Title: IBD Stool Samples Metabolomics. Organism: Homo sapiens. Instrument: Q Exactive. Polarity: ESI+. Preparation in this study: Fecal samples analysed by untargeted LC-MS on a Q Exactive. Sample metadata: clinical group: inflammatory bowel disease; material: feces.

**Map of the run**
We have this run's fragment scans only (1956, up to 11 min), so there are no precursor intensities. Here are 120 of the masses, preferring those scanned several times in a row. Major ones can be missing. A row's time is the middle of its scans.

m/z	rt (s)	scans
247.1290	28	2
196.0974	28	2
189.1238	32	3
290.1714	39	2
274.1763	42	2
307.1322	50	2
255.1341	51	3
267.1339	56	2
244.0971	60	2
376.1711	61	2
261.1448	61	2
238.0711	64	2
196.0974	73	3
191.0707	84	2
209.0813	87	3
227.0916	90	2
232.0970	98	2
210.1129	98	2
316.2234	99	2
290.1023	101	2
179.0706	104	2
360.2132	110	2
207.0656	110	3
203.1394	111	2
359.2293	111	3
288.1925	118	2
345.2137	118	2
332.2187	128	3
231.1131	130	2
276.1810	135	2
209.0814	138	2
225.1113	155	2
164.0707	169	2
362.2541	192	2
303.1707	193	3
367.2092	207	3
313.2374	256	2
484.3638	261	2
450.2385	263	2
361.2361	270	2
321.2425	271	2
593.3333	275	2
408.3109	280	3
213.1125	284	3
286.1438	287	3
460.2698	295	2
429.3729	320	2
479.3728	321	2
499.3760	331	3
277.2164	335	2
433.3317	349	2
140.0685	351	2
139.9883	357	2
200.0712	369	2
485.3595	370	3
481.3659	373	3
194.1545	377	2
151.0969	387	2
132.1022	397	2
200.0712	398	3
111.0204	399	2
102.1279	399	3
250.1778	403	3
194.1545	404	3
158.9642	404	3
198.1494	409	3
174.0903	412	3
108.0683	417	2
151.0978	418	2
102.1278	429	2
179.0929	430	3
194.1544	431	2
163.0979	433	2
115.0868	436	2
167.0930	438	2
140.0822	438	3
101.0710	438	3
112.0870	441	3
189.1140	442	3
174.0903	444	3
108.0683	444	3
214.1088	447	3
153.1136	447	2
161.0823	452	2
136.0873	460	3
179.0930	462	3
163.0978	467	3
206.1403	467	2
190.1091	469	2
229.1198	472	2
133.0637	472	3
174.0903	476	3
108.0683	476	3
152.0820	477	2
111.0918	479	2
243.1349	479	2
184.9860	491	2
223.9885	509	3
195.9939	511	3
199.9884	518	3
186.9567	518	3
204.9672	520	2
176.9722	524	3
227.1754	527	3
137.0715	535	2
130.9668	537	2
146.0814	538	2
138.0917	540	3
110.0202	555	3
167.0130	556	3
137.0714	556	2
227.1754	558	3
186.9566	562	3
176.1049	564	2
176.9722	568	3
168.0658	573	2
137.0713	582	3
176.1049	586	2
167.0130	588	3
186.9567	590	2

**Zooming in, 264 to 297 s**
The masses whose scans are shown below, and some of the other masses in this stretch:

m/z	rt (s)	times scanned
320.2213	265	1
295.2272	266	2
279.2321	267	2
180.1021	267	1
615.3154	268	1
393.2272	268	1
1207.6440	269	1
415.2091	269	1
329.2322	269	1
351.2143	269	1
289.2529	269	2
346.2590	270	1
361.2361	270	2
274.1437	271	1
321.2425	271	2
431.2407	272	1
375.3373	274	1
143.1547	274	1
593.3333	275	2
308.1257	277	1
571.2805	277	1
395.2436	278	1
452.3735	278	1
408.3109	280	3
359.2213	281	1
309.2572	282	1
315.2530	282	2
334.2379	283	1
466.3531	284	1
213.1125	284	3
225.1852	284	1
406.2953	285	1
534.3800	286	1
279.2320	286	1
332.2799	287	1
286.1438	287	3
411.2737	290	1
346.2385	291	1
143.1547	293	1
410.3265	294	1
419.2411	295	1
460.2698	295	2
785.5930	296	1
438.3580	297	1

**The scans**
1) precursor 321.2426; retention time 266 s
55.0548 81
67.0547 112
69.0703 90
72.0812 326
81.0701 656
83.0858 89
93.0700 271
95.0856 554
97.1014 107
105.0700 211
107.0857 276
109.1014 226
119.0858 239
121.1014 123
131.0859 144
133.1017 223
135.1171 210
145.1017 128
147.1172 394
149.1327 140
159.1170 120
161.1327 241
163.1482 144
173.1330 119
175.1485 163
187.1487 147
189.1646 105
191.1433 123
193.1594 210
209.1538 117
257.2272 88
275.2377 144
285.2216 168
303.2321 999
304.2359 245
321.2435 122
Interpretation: Composition C20H33O3+; not identified further. Confidence 1.00.
Assigned peaks:
  m/z 321.2435 C20H33O3+ precursor
  m/z 303.2321 C20H31O2+
  m/z 285.2216 C20H29O+
  m/z 275.2377 C19H31O+
  m/z 257.2272 C19H29+
  m/z 209.1538 C13H21O2+
  m/z 193.1594 C13H21O+
  m/z 191.1433 C13H19O+
  m/z 189.1646 C14H21+
  m/z 187.1487 C14H19+
  m/z 175.1485 C13H19+
  m/z 173.1330 C13H17+
  m/z 163.1482 C12H19+
  m/z 161.1327 C12H17+
  m/z 159.1170 C12H15+
  m/z 149.1327 C11H17+
  m/z 147.1172 C11H15+
  m/z 145.1017 C11H13+
  m/z 135.1171 C10H15+
  m/z 133.1017 C10H13+
  m/z 131.0859 C10H11+
  m/z 121.1014 C9H13+
  m/z 119.0858 C9H11+
  m/z 109.1014 C8H13+
  m/z 107.0857 C8H11+
  m/z 105.0700 C8H9+
  m/z 97.1014 C7H13+
  m/z 95.0856 C7H11+
  m/z 93.0700 C7H9+
  m/z 83.0858 C6H11+
  m/z 81.0701 C6H9+
  m/z 69.0703 C5H9+
  m/z 67.0547 C5H7+
  m/z 55.0548 C4H7+

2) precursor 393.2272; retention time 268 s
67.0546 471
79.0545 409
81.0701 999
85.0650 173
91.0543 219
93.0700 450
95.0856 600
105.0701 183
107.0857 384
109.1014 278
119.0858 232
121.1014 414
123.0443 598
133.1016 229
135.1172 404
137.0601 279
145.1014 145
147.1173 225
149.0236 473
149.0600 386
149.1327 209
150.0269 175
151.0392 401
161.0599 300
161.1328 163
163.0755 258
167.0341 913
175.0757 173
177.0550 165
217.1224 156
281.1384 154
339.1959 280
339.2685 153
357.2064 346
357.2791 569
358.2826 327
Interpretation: Likely formula C22H32O6 ([M+H]+, ion C22H33O6+). Confidence 0.95.
Assigned peaks:
  m/z 357.2064 C22H29O4+
  m/z 339.1959 C22H27O3+
  m/z 281.1384 C15H21O5+
  m/z 217.1224 C14H17O2+
  m/z 177.0550 C10H9O3+
  m/z 175.0757 C11H11O2+
  m/z 167.0341 C8H7O4+
  m/z 163.0755 C10H11O2+
  m/z 161.1328 C12H17+
  m/z 161.0599 C10H9O2+
  m/z 151.0392 C8H7O3+
  m/z 149.1327 C11H17+
  m/z 149.0600 C9H9O2+
  m/z 149.0236 C8H5O3+
  m/z 147.1173 C11H15+
  m/z 145.1014 C11H13+
  m/z 137.0601 C8H9O2+
  m/z 135.1172 C10H15+
  m/z 133.1016 C10H13+
  m/z 123.0443 C7H7O2+
  m/z 121.1014 C9H13+
  m/z 119.0858 C9H11+
  m/z 109.1014 C8H13+
  m/z 107.0857 C8H11+
  m/z 105.0701 C8H9+
  m/z 95.0856 C7H11+
  m/z 93.0700 C7H9+
  m/z 91.0543 C7H7+
  m/z 85.0650 C5H9O+
  m/z 81.0701 C6H9+
  m/z 79.0545 C6H7+
  m/z 67.0546 C5H7+

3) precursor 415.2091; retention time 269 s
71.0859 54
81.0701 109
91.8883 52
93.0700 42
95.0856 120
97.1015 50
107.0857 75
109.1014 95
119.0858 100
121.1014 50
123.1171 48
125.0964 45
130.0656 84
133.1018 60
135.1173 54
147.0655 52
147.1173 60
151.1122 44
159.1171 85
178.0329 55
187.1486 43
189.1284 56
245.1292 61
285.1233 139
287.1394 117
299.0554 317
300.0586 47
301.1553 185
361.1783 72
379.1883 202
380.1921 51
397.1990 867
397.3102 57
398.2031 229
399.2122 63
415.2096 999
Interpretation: Comes out with scan 2, and the two masses fit one molecule, C22H32O6, as [M+H]+ there and [M+Na]+ here. The ion is then C22H32NaO6+.
Assigned peaks:
  m/z 415.2096 C22H32NaO6+ precursor
  m/z 397.1990 C22H30NaO5+
  m/z 189.1284 C13H17O+
  m/z 187.1486 C14H19+
  m/z 159.1171 C12H15+
  m/z 151.1122 C10H15O+
  m/z 147.1173 C11H15+
  m/z 147.0655 C6H11O4+
  m/z 135.1173 C10H15+
  m/z 133.1018 C10H13+
  m/z 125.0964 C8H13O+
  m/z 123.1171 C9H15+
  m/z 121.1014 C9H13+
  m/z 119.0858 C9H11+
  m/z 109.1014 C8H13+
  m/z 107.0857 C8H11+
  m/z 97.1015 C7H13+
  m/z 95.0856 C7H11+
  m/z 93.0700 C7H9+
  m/z 81.0701 C6H9+
  m/z 71.0859 C5H11+

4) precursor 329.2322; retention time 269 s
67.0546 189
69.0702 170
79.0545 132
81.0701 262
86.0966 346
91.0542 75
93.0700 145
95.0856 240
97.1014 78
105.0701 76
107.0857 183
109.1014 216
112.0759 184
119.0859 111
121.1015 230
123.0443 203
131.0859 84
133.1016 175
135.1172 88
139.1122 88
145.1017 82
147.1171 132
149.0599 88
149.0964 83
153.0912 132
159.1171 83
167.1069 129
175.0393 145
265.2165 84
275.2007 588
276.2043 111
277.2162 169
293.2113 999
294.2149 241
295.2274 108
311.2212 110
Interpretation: Precursor loses H2O to 311.2212, 2 H2O to 293.2113, 3 H2O to 275.2007. Low-mass fragments fit 153.0912 C9H13O2+, 145.1017 C11H13+, 139.1122 C9H15O+, 135.1172 C10H15+, 123.0443 C7H7O2+, 121.1015 C9H13+, 119.0859 C9H11+, 112.0759 C6H10NO+, 109.1014 C8H13+, 107.0857 C8H11+, 105.0701 C8H9+, 97.1014 C7H13+, 95.0856 C7H11+, 93.0700 C7H9+, 91.0542 C7H7+, 86.0966 C5H12N+, 81.0701 C6H9+, 79.0545 C6H7+, 69.0702 C5H9+, 67.0546 C5H7+.

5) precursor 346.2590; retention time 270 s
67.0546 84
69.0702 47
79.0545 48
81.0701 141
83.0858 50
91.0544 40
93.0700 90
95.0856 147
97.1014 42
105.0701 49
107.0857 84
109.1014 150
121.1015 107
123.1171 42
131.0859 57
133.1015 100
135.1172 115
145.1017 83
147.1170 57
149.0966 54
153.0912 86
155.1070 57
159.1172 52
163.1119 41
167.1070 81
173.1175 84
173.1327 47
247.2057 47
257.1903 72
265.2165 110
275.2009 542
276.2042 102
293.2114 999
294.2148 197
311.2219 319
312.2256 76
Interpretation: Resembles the [M+NH4]+ spectrum of alprostadil (CCCCCC(O)C=CC1C(O)CC(=O)C1CCCCCCC(=O)O, m/z 372.2744); the precursor differs by -C2H2. That gives C18H32O5 ([M+NH4]+). Treat the relationship as a lead only.
Assigned peaks:
  m/z 311.2219 C18H31O4+
  m/z 293.2114 C18H29O3+
  m/z 275.2009 C18H27O2+
  m/z 265.2165 C17H29O2+
  m/z 257.1903 C18H25O+
  m/z 247.2057 C17H27O+
  m/z 173.1327 C13H17+
  m/z 163.1119 C11H15O+
  m/z 159.1172 C12H15+
  m/z 147.1170 C11H15+
  m/z 145.1017 C11H13+
  m/z 135.1172 C10H15+
  m/z 133.1015 C10H13+
  m/z 131.0859 C10H11+
  m/z 123.1171 C9H15+
  m/z 121.1015 C9H13+
  m/z 109.1014 C8H13+
  m/z 107.0857 C8H11+
  m/z 105.0701 C8H9+
  m/z 97.1014 C7H13+
  m/z 95.0856 C7H11+
  m/z 93.0700 C7H9+
  m/z 91.0544 C7H7+
  m/z 83.0858 C6H11+
  m/z 81.0701 C6H9+
  m/z 79.0545 C6H7+
  m/z 69.0702 C5H9+
  m/z 67.0546 C5H7+

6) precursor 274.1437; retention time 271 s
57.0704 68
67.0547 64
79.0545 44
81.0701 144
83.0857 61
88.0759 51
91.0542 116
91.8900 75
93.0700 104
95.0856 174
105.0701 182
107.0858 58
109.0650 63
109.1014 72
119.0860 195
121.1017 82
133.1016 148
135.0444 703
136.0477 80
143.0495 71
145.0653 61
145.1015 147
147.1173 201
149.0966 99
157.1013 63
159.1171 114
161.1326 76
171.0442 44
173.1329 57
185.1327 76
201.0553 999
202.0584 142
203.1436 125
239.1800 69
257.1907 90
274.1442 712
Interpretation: Ion formula probably C16H20NO3+. Confidence 0.90. Class: Benzodioxoles. This scan alone may not settle the call.
Assigned peaks:
  m/z 274.1442 C16H20NO3+ precursor
  m/z 203.1436 C14H19O+
  m/z 201.0553 C12H9O3+
  m/z 185.1327 C14H17+
  m/z 173.1329 C13H17+
  m/z 171.0442 C11H7O2+
  m/z 161.1326 C12H17+
  m/z 159.1171 C12H15+
  m/z 157.1013 C12H13+
  m/z 149.0966 C10H13O+
  m/z 147.1173 C11H15+
  m/z 145.1015 C11H13+
  m/z 145.0653 C10H9O+
  m/z 143.0495 C10H7O+
  m/z 135.0444 C8H7O2+
  m/z 133.1016 C10H13+
  m/z 121.1017 C9H13+
  m/z 119.0860 C9H11+
  m/z 109.1014 C8H13+
  m/z 109.0650 C7H9O+
  m/z 107.0858 C8H11+
  m/z 105.0701 C8H9+
  m/z 95.0856 C7H11+
  m/z 93.0700 C7H9+
  m/z 91.0542 C7H7+
  m/z 88.0759 C4H10NO+
  m/z 83.0857 C6H11+
  m/z 81.0701 C6H9+
  m/z 79.0545 C6H7+
  m/z 67.0547 C5H7+
  m/z 57.0704 C4H9+

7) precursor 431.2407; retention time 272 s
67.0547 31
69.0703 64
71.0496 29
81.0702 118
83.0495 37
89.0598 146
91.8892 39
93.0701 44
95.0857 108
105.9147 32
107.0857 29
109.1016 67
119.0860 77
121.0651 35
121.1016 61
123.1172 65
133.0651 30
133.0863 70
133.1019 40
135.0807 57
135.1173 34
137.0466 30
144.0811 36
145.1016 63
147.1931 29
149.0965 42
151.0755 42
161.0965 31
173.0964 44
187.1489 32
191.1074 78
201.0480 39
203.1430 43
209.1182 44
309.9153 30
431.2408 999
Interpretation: Ion formula probably C23H36NaO6+. Confidence 0.53.
Assigned peaks:
  m/z 431.2408 C23H36NaO6+ precursor
  m/z 209.1182 C12H17O3+
  m/z 203.1430 C14H19O+
  m/z 191.1074 C12H15O2+
  m/z 187.1489 C14H19+
  m/z 173.0964 C12H13O+
  m/z 161.0965 C11H13O+
  m/z 151.0755 C9H11O2+
  m/z 149.0965 C10H13O+
  m/z 145.1016 C11H13+
  m/z 135.1173 C10H15+
  m/z 135.0807 C9H11O+
  m/z 133.1019 C10H13+
  m/z 133.0651 C9H9O+
  m/z 123.1172 C9H15+
  m/z 121.1016 C9H13+
  m/z 121.0651 C8H9O+
  m/z 119.0860 C9H11+
  m/z 109.1016 C8H13+
  m/z 107.0857 C8H11+
  m/z 95.0857 C7H11+
  m/z 93.0701 C7H9+
  m/z 83.0495 C5H7O+
  m/z 81.0702 C6H9+
  m/z 71.0496 C4H7O+
  m/z 69.0703 C5H9+
  m/z 67.0547 C5H7+

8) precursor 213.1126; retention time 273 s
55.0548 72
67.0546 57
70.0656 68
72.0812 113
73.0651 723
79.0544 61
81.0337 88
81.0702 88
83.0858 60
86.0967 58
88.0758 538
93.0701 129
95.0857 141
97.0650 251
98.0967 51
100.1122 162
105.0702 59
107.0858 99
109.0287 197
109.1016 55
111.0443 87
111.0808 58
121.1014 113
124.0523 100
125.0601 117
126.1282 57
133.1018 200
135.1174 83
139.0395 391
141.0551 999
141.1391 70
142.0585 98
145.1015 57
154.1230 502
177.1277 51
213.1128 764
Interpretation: Ion formula probably C11H17O4+. Confidence 0.63.
Assigned peaks:
  m/z 213.1128 C11H17O4+ precursor
  m/z 141.0551 C7H9O3+
  m/z 139.0395 C7H7O3+
  m/z 135.1174 C10H15+
  m/z 133.1018 C10H13+
  m/z 125.0601 C7H9O2+
  m/z 124.0523 C7H8O2+•
  m/z 121.1014 C9H13+
  m/z 111.0808 C7H11O+
  m/z 111.0443 C6H7O2+
  m/z 109.1016 C8H13+
  m/z 109.0287 C6H5O2+
  m/z 107.0858 C8H11+
  m/z 105.0702 C8H9+
  m/z 97.0650 C6H9O+
  m/z 95.0857 C7H11+
  m/z 93.0701 C7H9+
  m/z 83.0858 C6H11+
  m/z 81.0702 C6H9+
  m/z 81.0337 C5H5O+
  m/z 79.0544 C6H7+
  m/z 73.0651 C4H9O+
  m/z 67.0546 C5H7+
  m/z 55.0548 C4H7+

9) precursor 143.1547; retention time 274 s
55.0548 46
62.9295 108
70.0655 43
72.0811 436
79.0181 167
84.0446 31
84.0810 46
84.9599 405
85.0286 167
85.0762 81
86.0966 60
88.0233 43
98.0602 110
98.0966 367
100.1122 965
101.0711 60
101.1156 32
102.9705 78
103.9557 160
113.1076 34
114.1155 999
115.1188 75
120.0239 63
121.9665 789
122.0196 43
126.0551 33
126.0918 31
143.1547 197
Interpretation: Likely formula C8H18N2 ([M+H]+, ion C8H19N2+). Confidence 0.79.
Assigned peaks:
  m/z 143.1547 C8H19N2+ precursor
  m/z 100.1122 C6H14N+
  m/z 98.0966 C6H12N+
  m/z 86.0966 C5H12N+
  m/z 85.0762 C4H9N2+
  m/z 84.0810 C5H10N+
  m/z 72.0811 C4H10N+
  m/z 70.0655 C4H8N+
  m/z 55.0548 C4H7+

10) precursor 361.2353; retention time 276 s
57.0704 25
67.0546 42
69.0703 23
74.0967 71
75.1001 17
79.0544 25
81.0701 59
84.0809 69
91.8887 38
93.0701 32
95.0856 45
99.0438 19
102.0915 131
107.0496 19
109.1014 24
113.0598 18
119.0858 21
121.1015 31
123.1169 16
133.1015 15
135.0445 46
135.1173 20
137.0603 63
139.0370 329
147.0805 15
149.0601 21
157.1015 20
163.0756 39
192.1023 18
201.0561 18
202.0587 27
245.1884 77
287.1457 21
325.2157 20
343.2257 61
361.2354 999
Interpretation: Precursor loses H2O to 343.2257. Low-mass fragments fit 157.1015 C12H13+, 137.0603 C8H9O2+, 135.1173 C10H15+, 121.1015 C9H13+, 119.0858 C9H11+, 113.0598 C6H9O2+, 109.1014 C8H13+, 107.0496 C7H7O+, 102.0915 C5H12NO+, 99.0438 C5H7O2+, 95.0856 C7H11+, 93.0701 C7H9+, 84.0809 C5H10N+, 81.0701 C6H9+, 79.0544 C6H7+, 74.0967 C4H12N+, 69.0703 C5H9+, 67.0546 C5H7+, 57.0704 C4H9+.

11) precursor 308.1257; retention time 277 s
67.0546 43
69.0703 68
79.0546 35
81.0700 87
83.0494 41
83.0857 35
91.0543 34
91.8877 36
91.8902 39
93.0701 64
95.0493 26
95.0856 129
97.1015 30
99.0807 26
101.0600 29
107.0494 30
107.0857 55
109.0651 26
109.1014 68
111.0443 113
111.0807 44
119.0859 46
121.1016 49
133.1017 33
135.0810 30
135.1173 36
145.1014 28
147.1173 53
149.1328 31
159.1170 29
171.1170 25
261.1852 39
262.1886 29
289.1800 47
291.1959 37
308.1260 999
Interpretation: Likely Piperine, O=C(C=CC=Cc1ccc2c(c1)OCO2)N1CCCCC1 (C17H19NO3, [M+Na]+). Confidence 0.85. Class: Benzodioxoles. Another ion of the same compound would help confirm this.
Assigned peaks:
  m/z 308.1260 C17H19NNaO3+ precursor
  m/z 171.1170 C13H15+
  m/z 159.1170 C12H15+
  m/z 149.1328 C11H17+
  m/z 147.1173 C11H15+
  m/z 145.1014 C11H13+
  m/z 135.1173 C10H15+
  m/z 135.0810 C9H11O+
  m/z 133.1017 C10H13+
  m/z 121.1016 C9H13+
  m/z 119.0859 C9H11+
  m/z 111.0807 C7H11O+
  m/z 111.0443 C6H7O2+
  m/z 109.1014 C8H13+
  m/z 109.0651 C7H9O+
  m/z 107.0857 C8H11+
  m/z 107.0494 C7H7O+
  m/z 101.0600 C5H9O2+
  m/z 99.0807 C6H11O+
  m/z 97.1015 C7H13+
  m/z 95.0856 C7H11+
  m/z 95.0493 C6H7O+
  m/z 93.0701 C7H9+
  m/z 91.0543 C7H7+ benzyl/tropylium
  m/z 83.0857 C6H11+
  m/z 83.0494 C5H7O+
  m/z 81.0700 C6H9+
  m/z 79.0546 C6H7+
  m/z 69.0703 C5H9+
  m/z 67.0546 C5H7+

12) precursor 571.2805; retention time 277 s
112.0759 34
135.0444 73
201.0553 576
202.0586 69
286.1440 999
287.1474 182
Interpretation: Elutes with scan 11, and the two masses fit one molecule, C17H19NO3, as [M+Na]+ there and [2M+H]+ here. That would make the ion C34H39N2O6+.
Assigned peaks:
  m/z 286.1440 C17H20NO3+
  m/z 201.0553 C12H9O3+
  m/z 135.0444 C8H7O2+

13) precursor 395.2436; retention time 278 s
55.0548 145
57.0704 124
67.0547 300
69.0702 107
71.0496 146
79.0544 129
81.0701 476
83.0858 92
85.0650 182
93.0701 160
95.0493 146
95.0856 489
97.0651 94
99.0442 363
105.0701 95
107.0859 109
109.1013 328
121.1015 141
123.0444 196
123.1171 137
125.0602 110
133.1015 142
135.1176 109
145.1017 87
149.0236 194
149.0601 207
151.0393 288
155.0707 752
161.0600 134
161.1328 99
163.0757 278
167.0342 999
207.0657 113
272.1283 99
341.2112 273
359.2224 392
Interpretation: Likely formula C22H34O6 ([M+H]+, ion C22H35O6+). Confidence 0.96.
Assigned peaks:
  m/z 359.2224 C22H31O4+
  m/z 341.2112 C22H29O3+
  m/z 207.0657 C11H11O4+
  m/z 167.0342 C8H7O4+
  m/z 163.0757 C10H11O2+
  m/z 161.1328 C12H17+
  m/z 161.0600 C10H9O2+
  m/z 155.0707 C8H11O3+
  m/z 151.0393 C8H7O3+
  m/z 149.0601 C9H9O2+
  m/z 149.0236 C8H5O3+
  m/z 145.1017 C11H13+
  m/z 135.1176 C10H15+
  m/z 133.1015 C10H13+
  m/z 125.0602 C7H9O2+
  m/z 123.1171 C9H15+
  m/z 123.0444 C7H7O2+
  m/z 121.1015 C9H13+
  m/z 109.1013 C8H13+
  m/z 107.0859 C8H11+
  m/z 105.0701 C8H9+
  m/z 99.0442 C5H7O2+
  m/z 97.0651 C6H9O+
  m/z 95.0856 C7H11+
  m/z 95.0493 C6H7O+
  m/z 93.0701 C7H9+
  m/z 85.0650 C5H9O+
  m/z 83.0858 C6H11+
  m/z 81.0701 C6H9+
  m/z 79.0544 C6H7+
  m/z 71.0496 C4H7O+
  m/z 69.0702 C5H9+
  m/z 67.0547 C5H7+
  m/z 57.0704 C4H9+
  m/z 55.0548 C4H7+

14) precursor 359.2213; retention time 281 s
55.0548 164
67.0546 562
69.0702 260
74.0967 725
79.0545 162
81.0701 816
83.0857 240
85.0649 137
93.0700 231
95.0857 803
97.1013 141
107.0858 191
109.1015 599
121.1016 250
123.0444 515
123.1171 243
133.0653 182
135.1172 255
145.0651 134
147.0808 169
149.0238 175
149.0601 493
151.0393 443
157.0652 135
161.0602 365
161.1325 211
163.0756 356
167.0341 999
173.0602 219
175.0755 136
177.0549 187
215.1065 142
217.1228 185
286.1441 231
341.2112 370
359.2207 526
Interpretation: Elutes with scan 13, and the two masses fit one molecule, C22H34O6, as [M+H]+ there and [M+H-2H2O]+ here. The ion is then C22H31O4+.
Assigned peaks:
  m/z 359.2207 C22H31O4+ precursor
  m/z 341.2112 C22H29O3+
  m/z 217.1228 C14H17O2+
  m/z 215.1065 C14H15O2+
  m/z 177.0549 C10H9O3+
  m/z 175.0755 C11H11O2+
  m/z 173.0602 C11H9O2+
  m/z 167.0341 C8H7O4+
  m/z 163.0756 C10H11O2+
  m/z 161.1325 C12H17+
  m/z 161.0602 C10H9O2+
  m/z 157.0652 C11H9O+
  m/z 151.0393 C8H7O3+
  m/z 149.0601 C9H9O2+
  m/z 149.0238 C8H5O3+
  m/z 147.0808 C10H11O+
  m/z 145.0651 C10H9O+
  m/z 135.1172 C10H15+
  m/z 133.0653 C9H9O+
  m/z 123.1171 C9H15+
  m/z 123.0444 C7H7O2+
  m/z 121.1016 C9H13+
  m/z 109.1015 C8H13+
  m/z 107.0858 C8H11+
  m/z 97.1013 C7H13+
  m/z 95.0857 C7H11+
  m/z 93.0700 C7H9+
  m/z 85.0649 C5H9O+
  m/z 83.0857 C6H11+
  m/z 81.0701 C6H9+
  m/z 79.0545 C6H7+
  m/z 69.0702 C5H9+
  m/z 67.0546 C5H7+
  m/z 55.0548 C4H7+

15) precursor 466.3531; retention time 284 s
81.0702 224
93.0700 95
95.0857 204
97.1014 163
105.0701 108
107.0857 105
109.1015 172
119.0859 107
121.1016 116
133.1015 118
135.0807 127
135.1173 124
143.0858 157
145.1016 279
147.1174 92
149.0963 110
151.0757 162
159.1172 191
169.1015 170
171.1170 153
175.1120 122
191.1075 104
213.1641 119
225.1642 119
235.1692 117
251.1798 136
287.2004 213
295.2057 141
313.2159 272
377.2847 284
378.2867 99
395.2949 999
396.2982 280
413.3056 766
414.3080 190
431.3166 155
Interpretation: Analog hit: trihydroxycholestanoic acid | CC(CCCC(C)C1CCC2C3C(O)CC4CC(O)CCC4(C)C3CC(O)C12C)C(=O)O | [M+NH4]+ | delta -2.0157 | -H2. So [M+NH4]+ of C27H44O5. Treat the relationship as a lead only.
Assigned peaks:
  m/z 431.3166 C27H43O4+
  m/z 413.3056 C27H41O3+
  m/z 395.2949 C27H39O2+
  m/z 377.2847 C27H37O+
  m/z 251.1798 C19H23+
  m/z 235.1692 C15H23O2+
  m/z 225.1642 C17H21+
  m/z 213.1641 C16H21+
  m/z 171.1170 C13H15+
  m/z 169.1015 C13H13+
  m/z 159.1172 C12H15+
  m/z 147.1174 C11H15+
  m/z 145.1016 C11H13+
  m/z 143.0858 C11H11+
  m/z 135.1173 C10H15+
  m/z 133.1015 C10H13+
  m/z 121.1016 C9H13+
  m/z 119.0859 C9H11+
  m/z 109.1015 C8H13+
  m/z 107.0857 C8H11+
  m/z 105.0701 C8H9+
  m/z 97.1014 C7H13+
  m/z 95.0857 C7H11+
  m/z 93.0700 C7H9+
  m/z 81.0702 C6H9+

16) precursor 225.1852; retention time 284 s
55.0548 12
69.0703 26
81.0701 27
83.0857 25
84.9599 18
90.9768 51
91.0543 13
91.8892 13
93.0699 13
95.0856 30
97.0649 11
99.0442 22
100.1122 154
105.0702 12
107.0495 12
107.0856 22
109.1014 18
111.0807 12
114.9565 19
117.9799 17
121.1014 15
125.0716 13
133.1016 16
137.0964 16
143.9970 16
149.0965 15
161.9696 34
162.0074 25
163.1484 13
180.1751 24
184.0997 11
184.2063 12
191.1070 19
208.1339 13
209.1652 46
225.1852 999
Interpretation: Ion formula probably C14H25O2+.

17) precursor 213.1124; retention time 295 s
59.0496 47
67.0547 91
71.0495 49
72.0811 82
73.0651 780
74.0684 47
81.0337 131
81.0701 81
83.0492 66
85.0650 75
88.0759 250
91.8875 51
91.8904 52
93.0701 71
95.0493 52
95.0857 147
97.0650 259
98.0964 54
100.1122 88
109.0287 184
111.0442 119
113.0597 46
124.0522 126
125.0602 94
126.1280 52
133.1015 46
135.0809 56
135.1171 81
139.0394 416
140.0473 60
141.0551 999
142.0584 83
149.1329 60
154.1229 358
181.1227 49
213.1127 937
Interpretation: Likely formula C11H16O4 ([M+H]+, ion C11H17O4+). Confidence 0.81.
Assigned peaks:
  m/z 213.1127 C11H17O4+ precursor
  m/z 141.0551 C7H9O3+
  m/z 139.0394 C7H7O3+
  m/z 135.1171 C10H15+
  m/z 135.0809 C9H11O+
  m/z 133.1015 C10H13+
  m/z 125.0602 C7H9O2+
  m/z 124.0522 C7H8O2+•
  m/z 113.0597 C6H9O2+
  m/z 111.0442 C6H7O2+
  m/z 109.0287 C6H5O2+
  m/z 97.0650 C6H9O+
  m/z 95.0857 C7H11+
  m/z 95.0493 C6H7O+
  m/z 93.0701 C7H9+
  m/z 85.0650 C5H9O+
  m/z 83.0492 C5H7O+
  m/z 81.0701 C6H9+
  m/z 81.0337 C5H5O+
  m/z 73.0651 C4H9O+
  m/z 71.0495 C4H7O+
  m/z 67.0547 C5H7+
  m/z 59.0496 C3H7O+

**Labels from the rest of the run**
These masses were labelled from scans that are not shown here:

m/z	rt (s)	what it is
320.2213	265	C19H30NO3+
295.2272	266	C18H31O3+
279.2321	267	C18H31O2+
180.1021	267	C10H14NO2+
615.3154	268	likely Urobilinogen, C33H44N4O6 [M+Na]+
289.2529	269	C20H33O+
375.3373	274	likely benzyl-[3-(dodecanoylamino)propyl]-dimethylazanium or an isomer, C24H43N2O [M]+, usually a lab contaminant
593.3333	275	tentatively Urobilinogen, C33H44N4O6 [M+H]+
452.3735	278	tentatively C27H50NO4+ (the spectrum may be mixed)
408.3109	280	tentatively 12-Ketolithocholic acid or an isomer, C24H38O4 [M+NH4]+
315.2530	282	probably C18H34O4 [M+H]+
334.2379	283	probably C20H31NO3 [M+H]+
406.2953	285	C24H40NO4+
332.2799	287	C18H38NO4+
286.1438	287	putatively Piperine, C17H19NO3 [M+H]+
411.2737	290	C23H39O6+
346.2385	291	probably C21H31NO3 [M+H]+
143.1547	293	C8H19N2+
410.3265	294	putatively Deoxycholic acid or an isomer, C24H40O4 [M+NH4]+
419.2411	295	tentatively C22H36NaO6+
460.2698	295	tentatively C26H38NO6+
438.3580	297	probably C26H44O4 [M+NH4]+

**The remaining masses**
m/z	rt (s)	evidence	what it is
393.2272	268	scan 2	probably C22H32O6 [M+H]+
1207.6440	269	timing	probably [2M+Na]+ of the molecule that gives 615.3154 (likely Urobilinogen)
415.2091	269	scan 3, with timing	probably [M+Na]+ of the molecule that gives 393.2272 (C22H32O6)
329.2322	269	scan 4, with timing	probably [M+H]+ of the molecule that gives 346.2590 (C18H32O5)
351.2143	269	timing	probably [M+Na]+ of the molecule that gives 346.2590 (C18H32O5)
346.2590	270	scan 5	probably C18H32O5 [M+NH4]+
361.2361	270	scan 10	unlabelled
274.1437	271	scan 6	tentatively C16H20NO3+
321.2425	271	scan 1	C20H33O3+
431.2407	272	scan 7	tentatively C23H36NaO6+
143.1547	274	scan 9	probably C8H18N2 [M+H]+
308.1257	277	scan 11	likely Piperine, C17H19NO3 [M+Na]+
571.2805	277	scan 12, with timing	probably [2M+H]+ of the molecule that gives 308.1257 (likely Piperine)
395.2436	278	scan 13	probably C22H34O6 [M+H]+
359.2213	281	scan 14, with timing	probably [M+H-2H2O]+ of the molecule that gives 395.2436 (C22H34O6)
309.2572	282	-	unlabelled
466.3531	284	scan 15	probably C27H44O5 [M+NH4]+
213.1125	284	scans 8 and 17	probably C11H16O4 [M+H]+
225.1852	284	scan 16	tentatively C14H25O2+
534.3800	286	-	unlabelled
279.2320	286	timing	probably [M+H-2H2O]+ of the molecule that gives 315.2530 (C18H34O4)
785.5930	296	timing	probably [2M+H]+ of the molecule that gives 410.3265 (putatively Deoxycholic acid or an isomer)

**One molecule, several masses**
- At 268 s, 2 masses probably come from one molecule, likely Urobilinogen (C33H44N4O6): 615.3154 [M+Na]+ and 1207.6440 [2M+Na]+.
- At 268 s, 2 masses probably come from one molecule, C22H32O6: 393.2272 [M+H]+ and 415.2091 [M+Na]+.
- At 270 s, 3 masses probably come from one molecule, C18H32O5: 346.2590 [M+NH4]+, 329.2322 [M+H]+ and 351.2143 [M+Na]+.
- At 277 s, 2 masses probably come from one molecule, likely Piperine (C17H19NO3): 308.1257 [M+Na]+ and 571.2805 [2M+H]+.
- At 278 s, 2 masses probably come from one molecule, C22H34O6: 395.2436 [M+H]+ and 359.2213 [M+H-2H2O]+.
- At 282 s, 2 masses probably come from one molecule, C18H34O4: 315.2530 [M+H]+ and 279.2320 [M+H-2H2O]+.
- At 294 s, 2 masses probably come from one molecule, putatively Deoxycholic acid or an isomer (C24H40O4): 410.3265 [M+NH4]+ and 785.5930 [2M+H]+.